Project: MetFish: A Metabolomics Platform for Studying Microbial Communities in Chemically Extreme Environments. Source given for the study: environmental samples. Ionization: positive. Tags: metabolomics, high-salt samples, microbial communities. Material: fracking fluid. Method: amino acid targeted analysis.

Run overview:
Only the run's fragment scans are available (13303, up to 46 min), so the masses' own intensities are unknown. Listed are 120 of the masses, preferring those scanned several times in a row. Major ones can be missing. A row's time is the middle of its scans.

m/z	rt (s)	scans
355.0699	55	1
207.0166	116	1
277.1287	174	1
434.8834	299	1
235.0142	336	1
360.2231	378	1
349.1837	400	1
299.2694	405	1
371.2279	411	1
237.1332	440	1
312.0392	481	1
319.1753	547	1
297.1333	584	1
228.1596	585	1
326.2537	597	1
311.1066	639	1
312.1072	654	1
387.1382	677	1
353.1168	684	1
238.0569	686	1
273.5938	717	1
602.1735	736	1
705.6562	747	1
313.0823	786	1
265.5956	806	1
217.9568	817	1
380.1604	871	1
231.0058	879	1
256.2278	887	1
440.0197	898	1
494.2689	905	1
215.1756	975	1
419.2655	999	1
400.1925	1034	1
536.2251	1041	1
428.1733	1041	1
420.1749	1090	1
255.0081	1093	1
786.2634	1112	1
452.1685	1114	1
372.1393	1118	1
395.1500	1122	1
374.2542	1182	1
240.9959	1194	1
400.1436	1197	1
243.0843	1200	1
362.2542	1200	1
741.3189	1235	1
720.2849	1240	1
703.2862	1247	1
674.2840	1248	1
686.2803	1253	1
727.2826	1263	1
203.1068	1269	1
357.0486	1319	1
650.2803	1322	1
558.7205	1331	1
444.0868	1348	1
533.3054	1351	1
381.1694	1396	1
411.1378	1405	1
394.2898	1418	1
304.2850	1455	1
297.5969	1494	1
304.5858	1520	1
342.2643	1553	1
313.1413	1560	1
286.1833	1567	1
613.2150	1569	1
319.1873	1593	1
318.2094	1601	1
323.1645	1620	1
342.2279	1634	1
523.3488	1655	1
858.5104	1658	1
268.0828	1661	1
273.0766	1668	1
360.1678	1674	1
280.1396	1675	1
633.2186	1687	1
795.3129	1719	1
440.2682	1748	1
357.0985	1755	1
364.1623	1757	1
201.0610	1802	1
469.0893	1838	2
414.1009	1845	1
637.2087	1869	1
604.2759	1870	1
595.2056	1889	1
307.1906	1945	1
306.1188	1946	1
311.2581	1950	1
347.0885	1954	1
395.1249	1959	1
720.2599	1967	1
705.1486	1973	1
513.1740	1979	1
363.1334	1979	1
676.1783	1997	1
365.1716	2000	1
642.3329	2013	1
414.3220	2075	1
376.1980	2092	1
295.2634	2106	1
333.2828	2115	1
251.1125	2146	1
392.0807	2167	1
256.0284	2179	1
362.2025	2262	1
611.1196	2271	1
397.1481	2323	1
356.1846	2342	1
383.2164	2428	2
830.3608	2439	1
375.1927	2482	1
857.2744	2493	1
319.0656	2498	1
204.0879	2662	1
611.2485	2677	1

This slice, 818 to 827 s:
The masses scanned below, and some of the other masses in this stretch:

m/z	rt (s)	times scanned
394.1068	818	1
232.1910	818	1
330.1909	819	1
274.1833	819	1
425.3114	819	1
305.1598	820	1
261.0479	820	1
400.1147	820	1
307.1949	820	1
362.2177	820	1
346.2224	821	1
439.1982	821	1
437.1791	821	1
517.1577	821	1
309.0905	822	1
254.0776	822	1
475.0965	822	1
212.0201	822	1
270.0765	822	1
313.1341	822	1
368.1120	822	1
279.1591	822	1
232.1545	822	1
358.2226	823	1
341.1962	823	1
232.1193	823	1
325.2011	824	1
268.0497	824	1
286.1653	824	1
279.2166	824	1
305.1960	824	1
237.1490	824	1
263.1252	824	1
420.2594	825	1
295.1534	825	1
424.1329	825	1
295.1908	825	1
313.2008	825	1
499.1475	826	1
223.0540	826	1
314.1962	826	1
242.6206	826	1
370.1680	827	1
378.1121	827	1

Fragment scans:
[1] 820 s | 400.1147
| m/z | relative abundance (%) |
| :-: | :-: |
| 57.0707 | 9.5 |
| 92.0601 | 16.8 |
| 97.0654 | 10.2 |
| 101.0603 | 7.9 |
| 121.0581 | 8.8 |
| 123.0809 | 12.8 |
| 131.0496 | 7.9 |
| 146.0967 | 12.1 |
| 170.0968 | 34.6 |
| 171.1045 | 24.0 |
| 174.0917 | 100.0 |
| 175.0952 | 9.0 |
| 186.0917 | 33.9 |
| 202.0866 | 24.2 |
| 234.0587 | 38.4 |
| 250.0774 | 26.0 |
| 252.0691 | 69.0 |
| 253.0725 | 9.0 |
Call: Small ions: 146.0967 C10H12N+, 123.0809 C8H11O+, 101.0603 C5H9O2+, 97.0654 C6H9O+, 57.0707 C4H9+.

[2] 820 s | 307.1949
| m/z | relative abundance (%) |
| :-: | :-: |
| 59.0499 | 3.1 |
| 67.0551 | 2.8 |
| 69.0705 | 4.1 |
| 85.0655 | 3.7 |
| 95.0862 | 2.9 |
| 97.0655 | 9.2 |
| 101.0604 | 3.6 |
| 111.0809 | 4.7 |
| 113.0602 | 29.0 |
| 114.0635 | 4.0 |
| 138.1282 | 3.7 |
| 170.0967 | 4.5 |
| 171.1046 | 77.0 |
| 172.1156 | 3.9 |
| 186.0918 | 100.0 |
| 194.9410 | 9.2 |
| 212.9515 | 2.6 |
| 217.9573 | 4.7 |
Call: Small ions: 97.0655 C6H9O+.

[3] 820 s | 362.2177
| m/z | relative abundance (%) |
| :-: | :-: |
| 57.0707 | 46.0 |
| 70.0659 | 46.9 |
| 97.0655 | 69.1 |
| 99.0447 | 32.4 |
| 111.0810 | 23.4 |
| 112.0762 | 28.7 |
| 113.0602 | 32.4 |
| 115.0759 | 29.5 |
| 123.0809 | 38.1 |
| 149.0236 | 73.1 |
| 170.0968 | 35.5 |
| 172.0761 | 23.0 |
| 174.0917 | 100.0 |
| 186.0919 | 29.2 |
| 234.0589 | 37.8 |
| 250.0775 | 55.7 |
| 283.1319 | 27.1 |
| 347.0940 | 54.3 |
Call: Best ion formula, uncertain: C17H32NO7+.
Peak formulas, by exact mass:
  m/z 57.0707 C4H9+
  m/z 97.0655 C6H9O+
  m/z 99.0447 C5H7O2+
  m/z 111.0810 C7H11O+
  m/z 113.0602 C6H9O2+
  m/z 115.0759 C6H11O2+
  m/z 123.0809 C8H11O+
  m/z 149.0236 C8H5O3+
  m/z 172.0761 C11H10NO+
  m/z 186.0919 C12H12NO+

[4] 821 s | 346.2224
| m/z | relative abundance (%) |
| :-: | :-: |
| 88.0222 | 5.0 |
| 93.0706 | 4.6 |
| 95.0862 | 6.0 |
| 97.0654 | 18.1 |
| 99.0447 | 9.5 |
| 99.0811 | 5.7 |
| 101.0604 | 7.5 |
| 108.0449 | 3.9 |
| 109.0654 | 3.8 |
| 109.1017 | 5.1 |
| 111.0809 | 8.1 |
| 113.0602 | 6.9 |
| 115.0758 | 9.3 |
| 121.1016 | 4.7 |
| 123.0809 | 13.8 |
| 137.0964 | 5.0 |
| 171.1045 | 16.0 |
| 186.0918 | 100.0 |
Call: Best ion formula, uncertain: C17H32NO6+.
Peak formulas, by exact mass:
  m/z 93.0706 C7H9+
  m/z 95.0862 C7H11+
  m/z 97.0654 C6H9O+
  m/z 99.0447 C5H7O2+
  m/z 99.0811 C6H11O+
  m/z 101.0604 C5H9O2+
  m/z 109.1017 C8H13+
  m/z 111.0809 C7H11O+
  m/z 113.0602 C6H9O2+
  m/z 115.0758 C6H11O2+
  m/z 121.1016 C9H13+
  m/z 123.0809 C8H11O+
  m/z 137.0964 C9H13O+
  m/z 186.0918 C12H12NO+

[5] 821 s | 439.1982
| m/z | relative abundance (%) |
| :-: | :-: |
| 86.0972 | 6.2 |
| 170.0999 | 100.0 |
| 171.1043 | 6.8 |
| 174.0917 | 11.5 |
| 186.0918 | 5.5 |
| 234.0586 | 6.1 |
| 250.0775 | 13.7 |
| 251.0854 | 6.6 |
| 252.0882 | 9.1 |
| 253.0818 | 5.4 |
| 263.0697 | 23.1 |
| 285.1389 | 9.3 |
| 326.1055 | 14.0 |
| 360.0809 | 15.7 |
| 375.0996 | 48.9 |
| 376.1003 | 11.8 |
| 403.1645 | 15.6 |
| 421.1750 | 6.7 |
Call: Best ion formula, uncertain: C23H27N4O5+.

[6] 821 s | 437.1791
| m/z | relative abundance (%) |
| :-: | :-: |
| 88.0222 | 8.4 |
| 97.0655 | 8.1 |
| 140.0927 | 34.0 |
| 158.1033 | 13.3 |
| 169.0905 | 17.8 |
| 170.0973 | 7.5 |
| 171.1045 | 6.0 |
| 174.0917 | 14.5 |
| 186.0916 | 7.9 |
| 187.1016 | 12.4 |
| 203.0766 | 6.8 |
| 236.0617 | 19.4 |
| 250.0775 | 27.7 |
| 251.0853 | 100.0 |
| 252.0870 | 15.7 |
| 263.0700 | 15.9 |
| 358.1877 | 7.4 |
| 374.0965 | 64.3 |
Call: Small ions: 97.0655 C6H9O+.

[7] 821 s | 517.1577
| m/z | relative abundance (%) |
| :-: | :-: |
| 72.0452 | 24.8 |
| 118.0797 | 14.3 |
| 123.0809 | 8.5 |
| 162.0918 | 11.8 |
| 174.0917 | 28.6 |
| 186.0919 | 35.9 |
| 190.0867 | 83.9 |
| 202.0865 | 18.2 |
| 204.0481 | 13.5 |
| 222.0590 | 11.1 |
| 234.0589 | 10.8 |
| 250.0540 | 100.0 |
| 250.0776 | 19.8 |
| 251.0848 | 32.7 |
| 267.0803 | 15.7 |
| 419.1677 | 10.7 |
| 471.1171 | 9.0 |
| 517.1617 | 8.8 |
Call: Small ions: 123.0809 C8H11O+, 72.0452 C3H6NO+.

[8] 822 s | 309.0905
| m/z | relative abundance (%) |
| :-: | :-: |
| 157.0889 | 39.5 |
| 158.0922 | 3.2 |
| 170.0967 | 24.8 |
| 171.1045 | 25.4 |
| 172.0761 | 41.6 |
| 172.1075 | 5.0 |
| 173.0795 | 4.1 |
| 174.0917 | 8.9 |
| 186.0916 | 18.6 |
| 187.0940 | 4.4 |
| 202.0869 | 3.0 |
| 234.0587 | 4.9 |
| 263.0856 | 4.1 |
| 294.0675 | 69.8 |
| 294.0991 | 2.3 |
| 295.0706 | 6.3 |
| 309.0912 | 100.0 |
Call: [M+H]+ of C14H16N2O4S; best candidate, uncertain: CN(C)c1cccc2c(S(=O)(=O)NCC(=O)O)cccc12. Likely class: Naphthalenes.
Possible structures for C14H16N2O4S [M+H]+ (probability):
  CN(C)c1cccc2c(S(=O)(=O)NCC(=O)O)cccc12, p=59%
  other, p=41%
Peak formulas, by exact mass:
  m/z 157.0889 C11H11N+•
  m/z 172.0761 C11H10NO+
  m/z 186.0916 C12H12NO+
  m/z 202.0869 C12H12NO2+
  m/z 234.0587 C12H12NO2S+ (loss of C2H5NO2)
  m/z 263.0856 C13H15N2O2S+ (loss of CH2O2)
  m/z 294.0675 C13H14N2O4S+•
  m/z 309.0912 precursor

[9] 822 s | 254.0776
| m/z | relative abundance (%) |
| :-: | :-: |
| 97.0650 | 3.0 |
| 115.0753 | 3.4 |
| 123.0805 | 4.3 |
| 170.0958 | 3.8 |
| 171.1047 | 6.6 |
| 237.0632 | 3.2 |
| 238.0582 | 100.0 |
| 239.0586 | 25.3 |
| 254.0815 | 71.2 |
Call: Candidate ion formulas, none certain: C13H17ClNS+ 0.10.

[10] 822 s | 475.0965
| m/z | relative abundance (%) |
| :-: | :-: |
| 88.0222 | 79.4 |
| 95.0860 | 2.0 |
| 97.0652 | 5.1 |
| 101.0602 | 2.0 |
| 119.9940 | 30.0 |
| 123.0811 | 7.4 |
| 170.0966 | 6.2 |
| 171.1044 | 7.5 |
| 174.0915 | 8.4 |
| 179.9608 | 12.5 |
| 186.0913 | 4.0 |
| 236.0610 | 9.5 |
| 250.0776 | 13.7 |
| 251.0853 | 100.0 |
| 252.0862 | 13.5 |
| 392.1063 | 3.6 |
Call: Best ion formula, uncertain: C25H19N2O6S+.

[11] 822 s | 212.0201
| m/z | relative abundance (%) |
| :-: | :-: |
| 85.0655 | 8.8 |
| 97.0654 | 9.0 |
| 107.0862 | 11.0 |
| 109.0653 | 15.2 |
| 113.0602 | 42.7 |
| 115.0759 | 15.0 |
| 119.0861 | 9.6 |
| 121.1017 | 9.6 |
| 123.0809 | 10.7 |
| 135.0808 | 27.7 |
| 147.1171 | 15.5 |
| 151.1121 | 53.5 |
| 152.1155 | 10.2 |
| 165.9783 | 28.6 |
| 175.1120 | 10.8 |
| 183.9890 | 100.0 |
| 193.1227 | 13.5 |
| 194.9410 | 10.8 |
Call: Best ion formula, uncertain: C9H10NOS2+. Some main peaks are unassigned, so the spectrum may be mixed.

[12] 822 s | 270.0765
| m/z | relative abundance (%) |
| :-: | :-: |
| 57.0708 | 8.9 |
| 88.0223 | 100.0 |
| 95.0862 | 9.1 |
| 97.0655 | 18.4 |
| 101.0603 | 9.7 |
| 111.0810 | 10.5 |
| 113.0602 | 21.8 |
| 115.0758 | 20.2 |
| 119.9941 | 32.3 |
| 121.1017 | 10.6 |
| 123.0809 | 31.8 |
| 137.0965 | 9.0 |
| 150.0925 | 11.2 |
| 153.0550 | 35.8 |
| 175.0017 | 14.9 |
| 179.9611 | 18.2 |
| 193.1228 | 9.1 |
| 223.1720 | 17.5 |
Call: The ion is C15H12NO4+. This scan alone may not settle the call. Some main peaks are unassigned, so the spectrum may be mixed.

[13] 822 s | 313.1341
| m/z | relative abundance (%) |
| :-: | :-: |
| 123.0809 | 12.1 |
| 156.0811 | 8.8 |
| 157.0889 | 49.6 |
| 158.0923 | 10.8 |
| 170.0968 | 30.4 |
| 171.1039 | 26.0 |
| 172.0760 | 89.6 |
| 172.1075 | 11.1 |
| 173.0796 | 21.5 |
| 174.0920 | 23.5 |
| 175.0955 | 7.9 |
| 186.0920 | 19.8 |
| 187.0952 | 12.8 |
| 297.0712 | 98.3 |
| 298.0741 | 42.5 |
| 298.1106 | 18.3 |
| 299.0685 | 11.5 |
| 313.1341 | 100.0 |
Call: Small ions: 123.0809 C8H11O+.

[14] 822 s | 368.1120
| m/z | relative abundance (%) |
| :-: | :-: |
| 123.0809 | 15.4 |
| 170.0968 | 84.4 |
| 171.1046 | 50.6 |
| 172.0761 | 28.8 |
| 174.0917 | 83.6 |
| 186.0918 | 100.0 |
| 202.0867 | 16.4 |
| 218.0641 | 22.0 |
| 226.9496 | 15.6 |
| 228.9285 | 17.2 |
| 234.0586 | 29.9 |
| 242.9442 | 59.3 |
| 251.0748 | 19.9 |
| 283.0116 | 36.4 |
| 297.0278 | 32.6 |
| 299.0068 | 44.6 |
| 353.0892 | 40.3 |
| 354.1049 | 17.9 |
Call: Small ions: 123.0809 C8H11O+.

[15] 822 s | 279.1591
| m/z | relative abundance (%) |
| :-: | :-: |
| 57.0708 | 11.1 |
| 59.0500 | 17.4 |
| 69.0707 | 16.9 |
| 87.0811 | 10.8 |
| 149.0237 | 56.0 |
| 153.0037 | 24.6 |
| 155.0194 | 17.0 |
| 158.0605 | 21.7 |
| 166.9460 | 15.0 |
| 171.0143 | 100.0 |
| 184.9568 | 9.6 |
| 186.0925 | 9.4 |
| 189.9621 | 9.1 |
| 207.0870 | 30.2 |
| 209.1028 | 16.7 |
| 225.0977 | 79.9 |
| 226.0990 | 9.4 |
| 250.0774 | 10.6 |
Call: Best ion formula, uncertain: C16H23O4+. Some main peaks are unassigned, so the spectrum may be mixed.

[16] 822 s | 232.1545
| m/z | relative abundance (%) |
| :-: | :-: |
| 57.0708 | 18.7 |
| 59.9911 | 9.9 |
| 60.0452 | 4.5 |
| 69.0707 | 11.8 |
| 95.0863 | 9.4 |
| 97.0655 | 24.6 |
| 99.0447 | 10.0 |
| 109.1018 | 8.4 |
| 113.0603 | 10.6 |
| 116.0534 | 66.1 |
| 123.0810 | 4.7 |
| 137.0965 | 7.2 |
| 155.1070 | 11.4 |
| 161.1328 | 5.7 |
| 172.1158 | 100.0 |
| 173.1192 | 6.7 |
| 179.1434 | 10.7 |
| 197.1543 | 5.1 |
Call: C11H22NO4+; most likely C11H18O4 as [M+NH4]+. No structure assigned. Some main peaks are unassigned, so the spectrum may be mixed.

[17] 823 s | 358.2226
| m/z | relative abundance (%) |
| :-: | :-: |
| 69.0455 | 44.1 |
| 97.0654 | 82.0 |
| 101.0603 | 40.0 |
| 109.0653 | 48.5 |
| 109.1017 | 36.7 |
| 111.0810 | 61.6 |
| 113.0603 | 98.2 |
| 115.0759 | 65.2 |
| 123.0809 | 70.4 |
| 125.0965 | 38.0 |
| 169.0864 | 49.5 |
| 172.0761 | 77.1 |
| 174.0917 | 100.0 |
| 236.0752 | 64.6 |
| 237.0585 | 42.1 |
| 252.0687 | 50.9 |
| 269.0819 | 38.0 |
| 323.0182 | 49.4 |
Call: Best ion formula, uncertain: C18H32NO6+.
Peak formulas, by exact mass:
  m/z 97.0654 C6H9O+
  m/z 101.0603 C5H9O2+
  m/z 109.0653 C7H9O+
  m/z 109.1017 C8H13+
  m/z 111.0810 C7H11O+
  m/z 113.0603 C6H9O2+
  m/z 115.0759 C6H11O2+
  m/z 123.0809 C8H11O+
  m/z 125.0965 C8H13O+
  m/z 169.0864 C9H13O3+
  m/z 172.0761 C11H10NO+

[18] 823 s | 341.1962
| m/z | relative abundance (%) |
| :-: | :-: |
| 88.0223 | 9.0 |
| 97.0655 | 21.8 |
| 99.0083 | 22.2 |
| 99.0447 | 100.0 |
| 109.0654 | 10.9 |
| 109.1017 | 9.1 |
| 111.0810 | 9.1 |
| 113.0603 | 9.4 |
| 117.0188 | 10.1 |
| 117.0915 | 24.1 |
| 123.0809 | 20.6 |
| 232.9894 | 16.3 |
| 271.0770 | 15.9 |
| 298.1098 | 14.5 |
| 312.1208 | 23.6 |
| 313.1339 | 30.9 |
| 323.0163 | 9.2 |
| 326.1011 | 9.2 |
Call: The ion is C18H29O6+.
Peak formulas, by exact mass:
  m/z 97.0655 C6H9O+
  m/z 99.0083 C4H3O3+
  m/z 99.0447 C5H7O2+
  m/z 109.0654 C7H9O+
  m/z 109.1017 C8H13+
  m/z 111.0810 C7H11O+
  m/z 113.0603 C6H9O2+
  m/z 117.0188 C4H5O4+
  m/z 117.0915 C6H13O2+
  m/z 123.0809 C8H11O+

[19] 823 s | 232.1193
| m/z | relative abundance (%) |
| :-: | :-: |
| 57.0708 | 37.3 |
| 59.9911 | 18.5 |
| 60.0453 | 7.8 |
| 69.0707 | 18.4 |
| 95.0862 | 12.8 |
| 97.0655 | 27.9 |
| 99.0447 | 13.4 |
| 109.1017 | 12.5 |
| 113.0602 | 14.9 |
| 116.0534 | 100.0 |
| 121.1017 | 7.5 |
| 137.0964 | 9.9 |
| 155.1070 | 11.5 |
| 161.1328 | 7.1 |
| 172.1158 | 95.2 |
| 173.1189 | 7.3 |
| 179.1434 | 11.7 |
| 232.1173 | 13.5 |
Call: Best ion formula, uncertain: C11H22NS2+.
Possible structures for C11H21NS2 [M+H]+ (probability):
  ethenyl N,N-dibutylcarbamodithioate, C=CSC(=S)N(CCCC)CCCC, p=20%
  other, p=80%
Peak formulas, by exact mass:
  m/z 57.0708 C4H9+
  m/z 59.9911 CH2NS+
  m/z 69.0707 C5H9+
  m/z 95.0862 C7H11+
  m/z 109.1017 C8H13+
  m/z 116.0534 C5H10NS+
  m/z 121.1017 C9H13+
  m/z 172.1158 C9H18NS+ (loss of C2H4S)
  m/z 232.1173 precursor

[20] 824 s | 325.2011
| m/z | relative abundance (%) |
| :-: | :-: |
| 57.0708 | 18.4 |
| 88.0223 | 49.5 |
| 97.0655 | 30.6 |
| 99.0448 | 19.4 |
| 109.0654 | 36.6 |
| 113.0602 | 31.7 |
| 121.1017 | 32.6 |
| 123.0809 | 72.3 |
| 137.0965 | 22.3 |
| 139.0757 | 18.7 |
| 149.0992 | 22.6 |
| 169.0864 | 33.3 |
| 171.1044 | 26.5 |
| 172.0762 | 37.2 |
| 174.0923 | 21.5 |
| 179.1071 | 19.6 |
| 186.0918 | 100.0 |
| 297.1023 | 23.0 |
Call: Small ions: 123.0809 C8H11O+, 121.1017 C9H13+, 113.0602 C6H9O2+, 109.0654 C7H9O+, 99.0448 C5H7O2+, 97.0655 C6H9O+, 57.0708 C4H9+.

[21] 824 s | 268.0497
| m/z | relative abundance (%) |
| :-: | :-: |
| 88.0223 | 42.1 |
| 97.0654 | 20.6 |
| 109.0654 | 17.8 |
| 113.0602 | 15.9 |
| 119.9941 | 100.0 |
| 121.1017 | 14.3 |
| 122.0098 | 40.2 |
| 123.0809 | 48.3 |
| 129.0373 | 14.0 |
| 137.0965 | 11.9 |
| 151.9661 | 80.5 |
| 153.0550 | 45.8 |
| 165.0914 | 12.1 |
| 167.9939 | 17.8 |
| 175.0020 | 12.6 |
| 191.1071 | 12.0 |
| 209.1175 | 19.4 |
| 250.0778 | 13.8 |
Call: Small ions: 123.0809 C8H11O+, 113.0602 C6H9O2+, 109.0654 C7H9O+, 97.0654 C6H9O+.

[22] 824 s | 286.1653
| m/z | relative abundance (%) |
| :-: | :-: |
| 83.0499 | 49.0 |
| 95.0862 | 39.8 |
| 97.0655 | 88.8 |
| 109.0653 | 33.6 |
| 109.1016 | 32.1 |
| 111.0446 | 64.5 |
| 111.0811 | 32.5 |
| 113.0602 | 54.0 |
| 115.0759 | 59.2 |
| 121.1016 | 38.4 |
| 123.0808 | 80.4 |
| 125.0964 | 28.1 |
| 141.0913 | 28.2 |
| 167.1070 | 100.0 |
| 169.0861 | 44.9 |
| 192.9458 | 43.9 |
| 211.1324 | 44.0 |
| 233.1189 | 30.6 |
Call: Candidate ion formulas, none certain: C14H24NO5+ 0.79. Assuming C14H24NO5+: fragment formulas: 233.1189 C14H17O3+, 169.0861 C9H13O3+, 167.1070 C10H15O2+, 141.0913 C8H13O2+, 125.0964 C8H13O+, 123.0808 C8H11O+, 121.1016 C9H13+, 115.0759 C6H11O2+, 113.0602 C6H9O2+, 111.0811 C7H11O+, 111.0446 C6H7O2+, 109.1016 C8H13+, 109.0653 C7H9O+, 97.0655 C6H9O+, 95.0862 C7H11+, 83.0499 C5H7O+.

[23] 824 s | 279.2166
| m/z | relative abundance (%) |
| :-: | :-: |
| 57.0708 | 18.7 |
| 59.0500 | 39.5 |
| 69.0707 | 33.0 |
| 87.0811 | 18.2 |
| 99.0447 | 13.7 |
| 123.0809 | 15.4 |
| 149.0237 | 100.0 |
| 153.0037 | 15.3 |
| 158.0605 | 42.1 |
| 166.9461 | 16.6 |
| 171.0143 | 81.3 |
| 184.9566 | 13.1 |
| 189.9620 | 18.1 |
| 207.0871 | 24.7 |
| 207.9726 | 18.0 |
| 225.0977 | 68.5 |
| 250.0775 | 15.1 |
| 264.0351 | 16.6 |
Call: The ion is C14H31O5+. This scan alone may not settle the call. Some main peaks are unassigned, so the spectrum may be mixed.

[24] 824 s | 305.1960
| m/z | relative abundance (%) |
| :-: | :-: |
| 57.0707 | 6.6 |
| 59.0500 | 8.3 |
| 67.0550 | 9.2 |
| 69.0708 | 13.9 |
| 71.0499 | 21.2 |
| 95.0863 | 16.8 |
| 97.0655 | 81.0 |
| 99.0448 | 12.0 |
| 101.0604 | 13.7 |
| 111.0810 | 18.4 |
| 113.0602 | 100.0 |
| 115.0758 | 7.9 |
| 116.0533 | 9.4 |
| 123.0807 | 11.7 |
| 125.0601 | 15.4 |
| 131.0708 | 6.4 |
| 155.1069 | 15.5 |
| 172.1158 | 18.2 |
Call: C15H29O6+; most likely C15H28O6 as [M+H]+. No structure assigned.
Peak formulas, by exact mass:
  m/z 57.0707 C4H9+
  m/z 59.0500 C3H7O+
  m/z 67.0550 C5H7+
  m/z 69.0708 C5H9+
  m/z 71.0499 C4H7O+
  m/z 95.0863 C7H11+
  m/z 97.0655 C6H9O+
  m/z 99.0448 C5H7O2+
  m/z 101.0604 C5H9O2+
  m/z 111.0810 C7H11O+
  m/z 113.0602 C6H9O2+
  m/z 115.0758 C6H11O2+
  m/z 123.0807 C8H11O+
  m/z 125.0601 C7H9O2+
  m/z 131.0708 C6H11O3+
  m/z 155.1069 C9H15O2+

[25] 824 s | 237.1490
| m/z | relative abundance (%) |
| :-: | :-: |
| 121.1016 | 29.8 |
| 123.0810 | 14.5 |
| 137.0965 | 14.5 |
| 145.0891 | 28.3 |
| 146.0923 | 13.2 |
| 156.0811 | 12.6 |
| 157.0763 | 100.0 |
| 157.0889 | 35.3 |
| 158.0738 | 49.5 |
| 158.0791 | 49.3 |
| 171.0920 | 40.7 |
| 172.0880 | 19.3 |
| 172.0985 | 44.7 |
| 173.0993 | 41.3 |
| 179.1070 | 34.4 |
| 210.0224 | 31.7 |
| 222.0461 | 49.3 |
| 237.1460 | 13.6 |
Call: C14H21O3+; most likely C14H20O3 as [M+H]+. No structure assigned.

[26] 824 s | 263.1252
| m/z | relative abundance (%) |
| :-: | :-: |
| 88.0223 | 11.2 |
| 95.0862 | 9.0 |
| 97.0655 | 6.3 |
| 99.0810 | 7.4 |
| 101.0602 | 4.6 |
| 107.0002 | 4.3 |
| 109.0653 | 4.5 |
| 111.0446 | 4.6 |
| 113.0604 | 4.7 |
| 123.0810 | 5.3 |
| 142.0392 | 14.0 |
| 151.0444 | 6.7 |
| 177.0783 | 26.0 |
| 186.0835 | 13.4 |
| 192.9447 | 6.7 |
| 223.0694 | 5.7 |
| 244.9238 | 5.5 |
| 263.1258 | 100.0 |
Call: Best ion formula, uncertain: C10H19N2O6+. This spectrum alone may not be enough to confirm it.

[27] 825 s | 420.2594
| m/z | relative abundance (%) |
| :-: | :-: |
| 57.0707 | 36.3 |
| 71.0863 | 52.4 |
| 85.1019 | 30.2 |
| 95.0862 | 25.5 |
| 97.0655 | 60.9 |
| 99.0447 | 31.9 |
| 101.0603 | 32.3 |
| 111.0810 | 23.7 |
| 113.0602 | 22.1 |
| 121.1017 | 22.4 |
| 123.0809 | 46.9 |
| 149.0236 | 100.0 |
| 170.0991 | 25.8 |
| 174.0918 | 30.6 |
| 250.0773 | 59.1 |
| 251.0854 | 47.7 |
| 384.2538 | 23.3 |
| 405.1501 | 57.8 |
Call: Best ion formula, uncertain: C20H38NO8+.
Peak formulas, by exact mass:
  m/z 57.0707 C4H9+
  m/z 71.0863 C5H11+
  m/z 85.1019 C6H13+
  m/z 95.0862 C7H11+
  m/z 97.0655 C6H9O+
  m/z 99.0447 C5H7O2+
  m/z 101.0603 C5H9O2+
  m/z 111.0810 C7H11O+
  m/z 113.0602 C6H9O2+
  m/z 121.1017 C9H13+
  m/z 123.0809 C8H11O+
  m/z 149.0236 C8H5O3+

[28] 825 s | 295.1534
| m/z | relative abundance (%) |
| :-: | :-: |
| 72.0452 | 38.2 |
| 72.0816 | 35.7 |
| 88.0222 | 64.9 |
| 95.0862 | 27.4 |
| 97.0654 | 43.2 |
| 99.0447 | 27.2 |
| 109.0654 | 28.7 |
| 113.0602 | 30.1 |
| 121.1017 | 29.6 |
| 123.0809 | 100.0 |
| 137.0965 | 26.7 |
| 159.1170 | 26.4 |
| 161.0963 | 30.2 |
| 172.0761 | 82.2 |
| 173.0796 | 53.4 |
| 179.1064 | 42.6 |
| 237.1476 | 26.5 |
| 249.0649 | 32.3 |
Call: Small ions: 159.1170 C12H15+, 123.0809 C8H11O+, 121.1017 C9H13+, 113.0602 C6H9O2+, 109.0654 C7H9O+, 99.0447 C5H7O2+, 97.0654 C6H9O+, 95.0862 C7H11+, 72.0816 C4H10N+, 72.0452 C3H6NO+.

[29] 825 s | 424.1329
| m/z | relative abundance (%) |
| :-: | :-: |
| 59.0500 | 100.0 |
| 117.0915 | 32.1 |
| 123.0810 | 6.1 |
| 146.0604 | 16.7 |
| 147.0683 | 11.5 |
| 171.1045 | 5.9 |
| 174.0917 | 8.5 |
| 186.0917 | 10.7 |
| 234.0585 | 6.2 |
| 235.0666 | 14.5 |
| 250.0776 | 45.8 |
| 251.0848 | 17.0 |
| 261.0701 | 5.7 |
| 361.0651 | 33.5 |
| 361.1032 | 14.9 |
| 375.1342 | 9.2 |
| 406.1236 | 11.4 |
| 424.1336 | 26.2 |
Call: Neutral losses: H2O to 406.1236. Small ions: 123.0810 C8H11O+, 117.0915 C6H13O2+, 59.0500 C3H7O+.

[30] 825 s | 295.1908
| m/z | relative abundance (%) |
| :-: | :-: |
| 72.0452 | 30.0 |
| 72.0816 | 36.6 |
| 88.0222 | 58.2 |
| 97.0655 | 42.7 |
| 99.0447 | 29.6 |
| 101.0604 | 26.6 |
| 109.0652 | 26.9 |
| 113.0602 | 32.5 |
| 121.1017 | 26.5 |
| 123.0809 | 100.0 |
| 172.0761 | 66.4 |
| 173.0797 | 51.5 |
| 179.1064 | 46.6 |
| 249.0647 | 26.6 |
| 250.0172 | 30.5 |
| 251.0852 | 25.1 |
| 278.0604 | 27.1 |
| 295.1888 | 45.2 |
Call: The ion is C17H27O4+.
Possible structures for C17H26O4 [M+H]+ (probability):
  Phytuberin, CC(=O)OC(C)(C)C1CCC2(C)COC3(C)C=COC23C1, p=20%
  other, p=80%
Peak formulas, by exact mass:
  m/z 97.0655 C6H9O+
  m/z 99.0447 C5H7O2+
  m/z 101.0604 C5H9O2+
  m/z 109.0652 C7H9O+
  m/z 113.0602 C6H9O2+
  m/z 121.1017 C9H13+
  m/z 123.0809 C8H11O+
  m/z 295.1888 precursor

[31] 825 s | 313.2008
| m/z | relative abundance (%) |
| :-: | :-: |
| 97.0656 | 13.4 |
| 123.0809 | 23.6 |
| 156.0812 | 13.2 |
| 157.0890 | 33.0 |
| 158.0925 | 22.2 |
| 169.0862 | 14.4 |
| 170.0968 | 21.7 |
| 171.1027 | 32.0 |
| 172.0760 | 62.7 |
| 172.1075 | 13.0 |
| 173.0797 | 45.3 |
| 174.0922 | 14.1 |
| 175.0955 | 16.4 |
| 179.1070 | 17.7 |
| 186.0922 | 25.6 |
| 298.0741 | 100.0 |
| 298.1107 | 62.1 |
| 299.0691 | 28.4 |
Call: Best ion formula, uncertain: C17H29O5+. This ion alone may not settle the call.

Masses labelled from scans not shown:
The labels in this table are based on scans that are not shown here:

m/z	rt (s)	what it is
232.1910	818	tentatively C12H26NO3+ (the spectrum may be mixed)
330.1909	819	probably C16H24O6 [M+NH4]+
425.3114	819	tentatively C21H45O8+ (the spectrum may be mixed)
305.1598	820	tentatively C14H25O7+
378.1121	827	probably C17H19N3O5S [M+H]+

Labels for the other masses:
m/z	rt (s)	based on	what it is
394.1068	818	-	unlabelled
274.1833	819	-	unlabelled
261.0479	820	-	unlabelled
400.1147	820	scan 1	unlabelled
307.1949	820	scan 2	unlabelled
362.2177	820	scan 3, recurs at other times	tentatively C17H32NO7+ (perhaps background, or a peak's tail)
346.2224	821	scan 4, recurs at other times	tentatively C17H32NO6+ (perhaps background, or a peak's tail)
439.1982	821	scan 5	tentatively C23H27N4O5+
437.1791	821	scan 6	unlabelled
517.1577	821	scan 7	unlabelled
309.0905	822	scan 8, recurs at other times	tentatively CN(C)c1cccc2c(S(=O)(=O)NCC(=O)O)cccc12, C14H16N2O4S [M+H]+ (perhaps background, or a peak's tail)
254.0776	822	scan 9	unlabelled
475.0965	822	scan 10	tentatively C25H19N2O6S+
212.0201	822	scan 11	tentatively C9H10NOS2+ (the spectrum may be mixed)
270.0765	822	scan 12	probably C15H12NO4+ (the spectrum may be mixed)
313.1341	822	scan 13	unlabelled
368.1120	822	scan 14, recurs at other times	unlabelled (perhaps background, or a peak's tail)
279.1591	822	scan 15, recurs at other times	tentatively C16H23O4+ (the spectrum may be mixed) (perhaps background, or a peak's tail)
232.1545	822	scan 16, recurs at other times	probably C11H18O4 [M+NH4]+ (the spectrum may be mixed) (perhaps background, or a peak's tail)
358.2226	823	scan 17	tentatively C18H32NO6+
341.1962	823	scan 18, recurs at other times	C18H29O6+ (perhaps background, or a peak's tail)
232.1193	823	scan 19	tentatively C11H22NS2+
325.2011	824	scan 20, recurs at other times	unlabelled (perhaps background, or a peak's tail)
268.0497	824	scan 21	unlabelled
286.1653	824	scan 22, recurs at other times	unlabelled (perhaps background, or a peak's tail)
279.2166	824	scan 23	probably C14H31O5+ (the spectrum may be mixed)
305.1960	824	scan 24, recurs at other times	probably C15H28O6 [M+H]+ (perhaps background, or a peak's tail)
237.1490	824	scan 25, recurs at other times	probably C14H20O3 [M+H]+ (perhaps background, or a peak's tail)
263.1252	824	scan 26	tentatively C10H19N2O6+
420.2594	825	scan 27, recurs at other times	tentatively C20H38NO8+ (perhaps background, or a peak's tail)
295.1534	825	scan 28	unlabelled
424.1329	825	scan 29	unlabelled
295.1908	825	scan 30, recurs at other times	C17H27O4+ (perhaps background, or a peak's tail)
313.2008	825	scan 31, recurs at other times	tentatively C17H29O5+ (perhaps background, or a peak's tail)
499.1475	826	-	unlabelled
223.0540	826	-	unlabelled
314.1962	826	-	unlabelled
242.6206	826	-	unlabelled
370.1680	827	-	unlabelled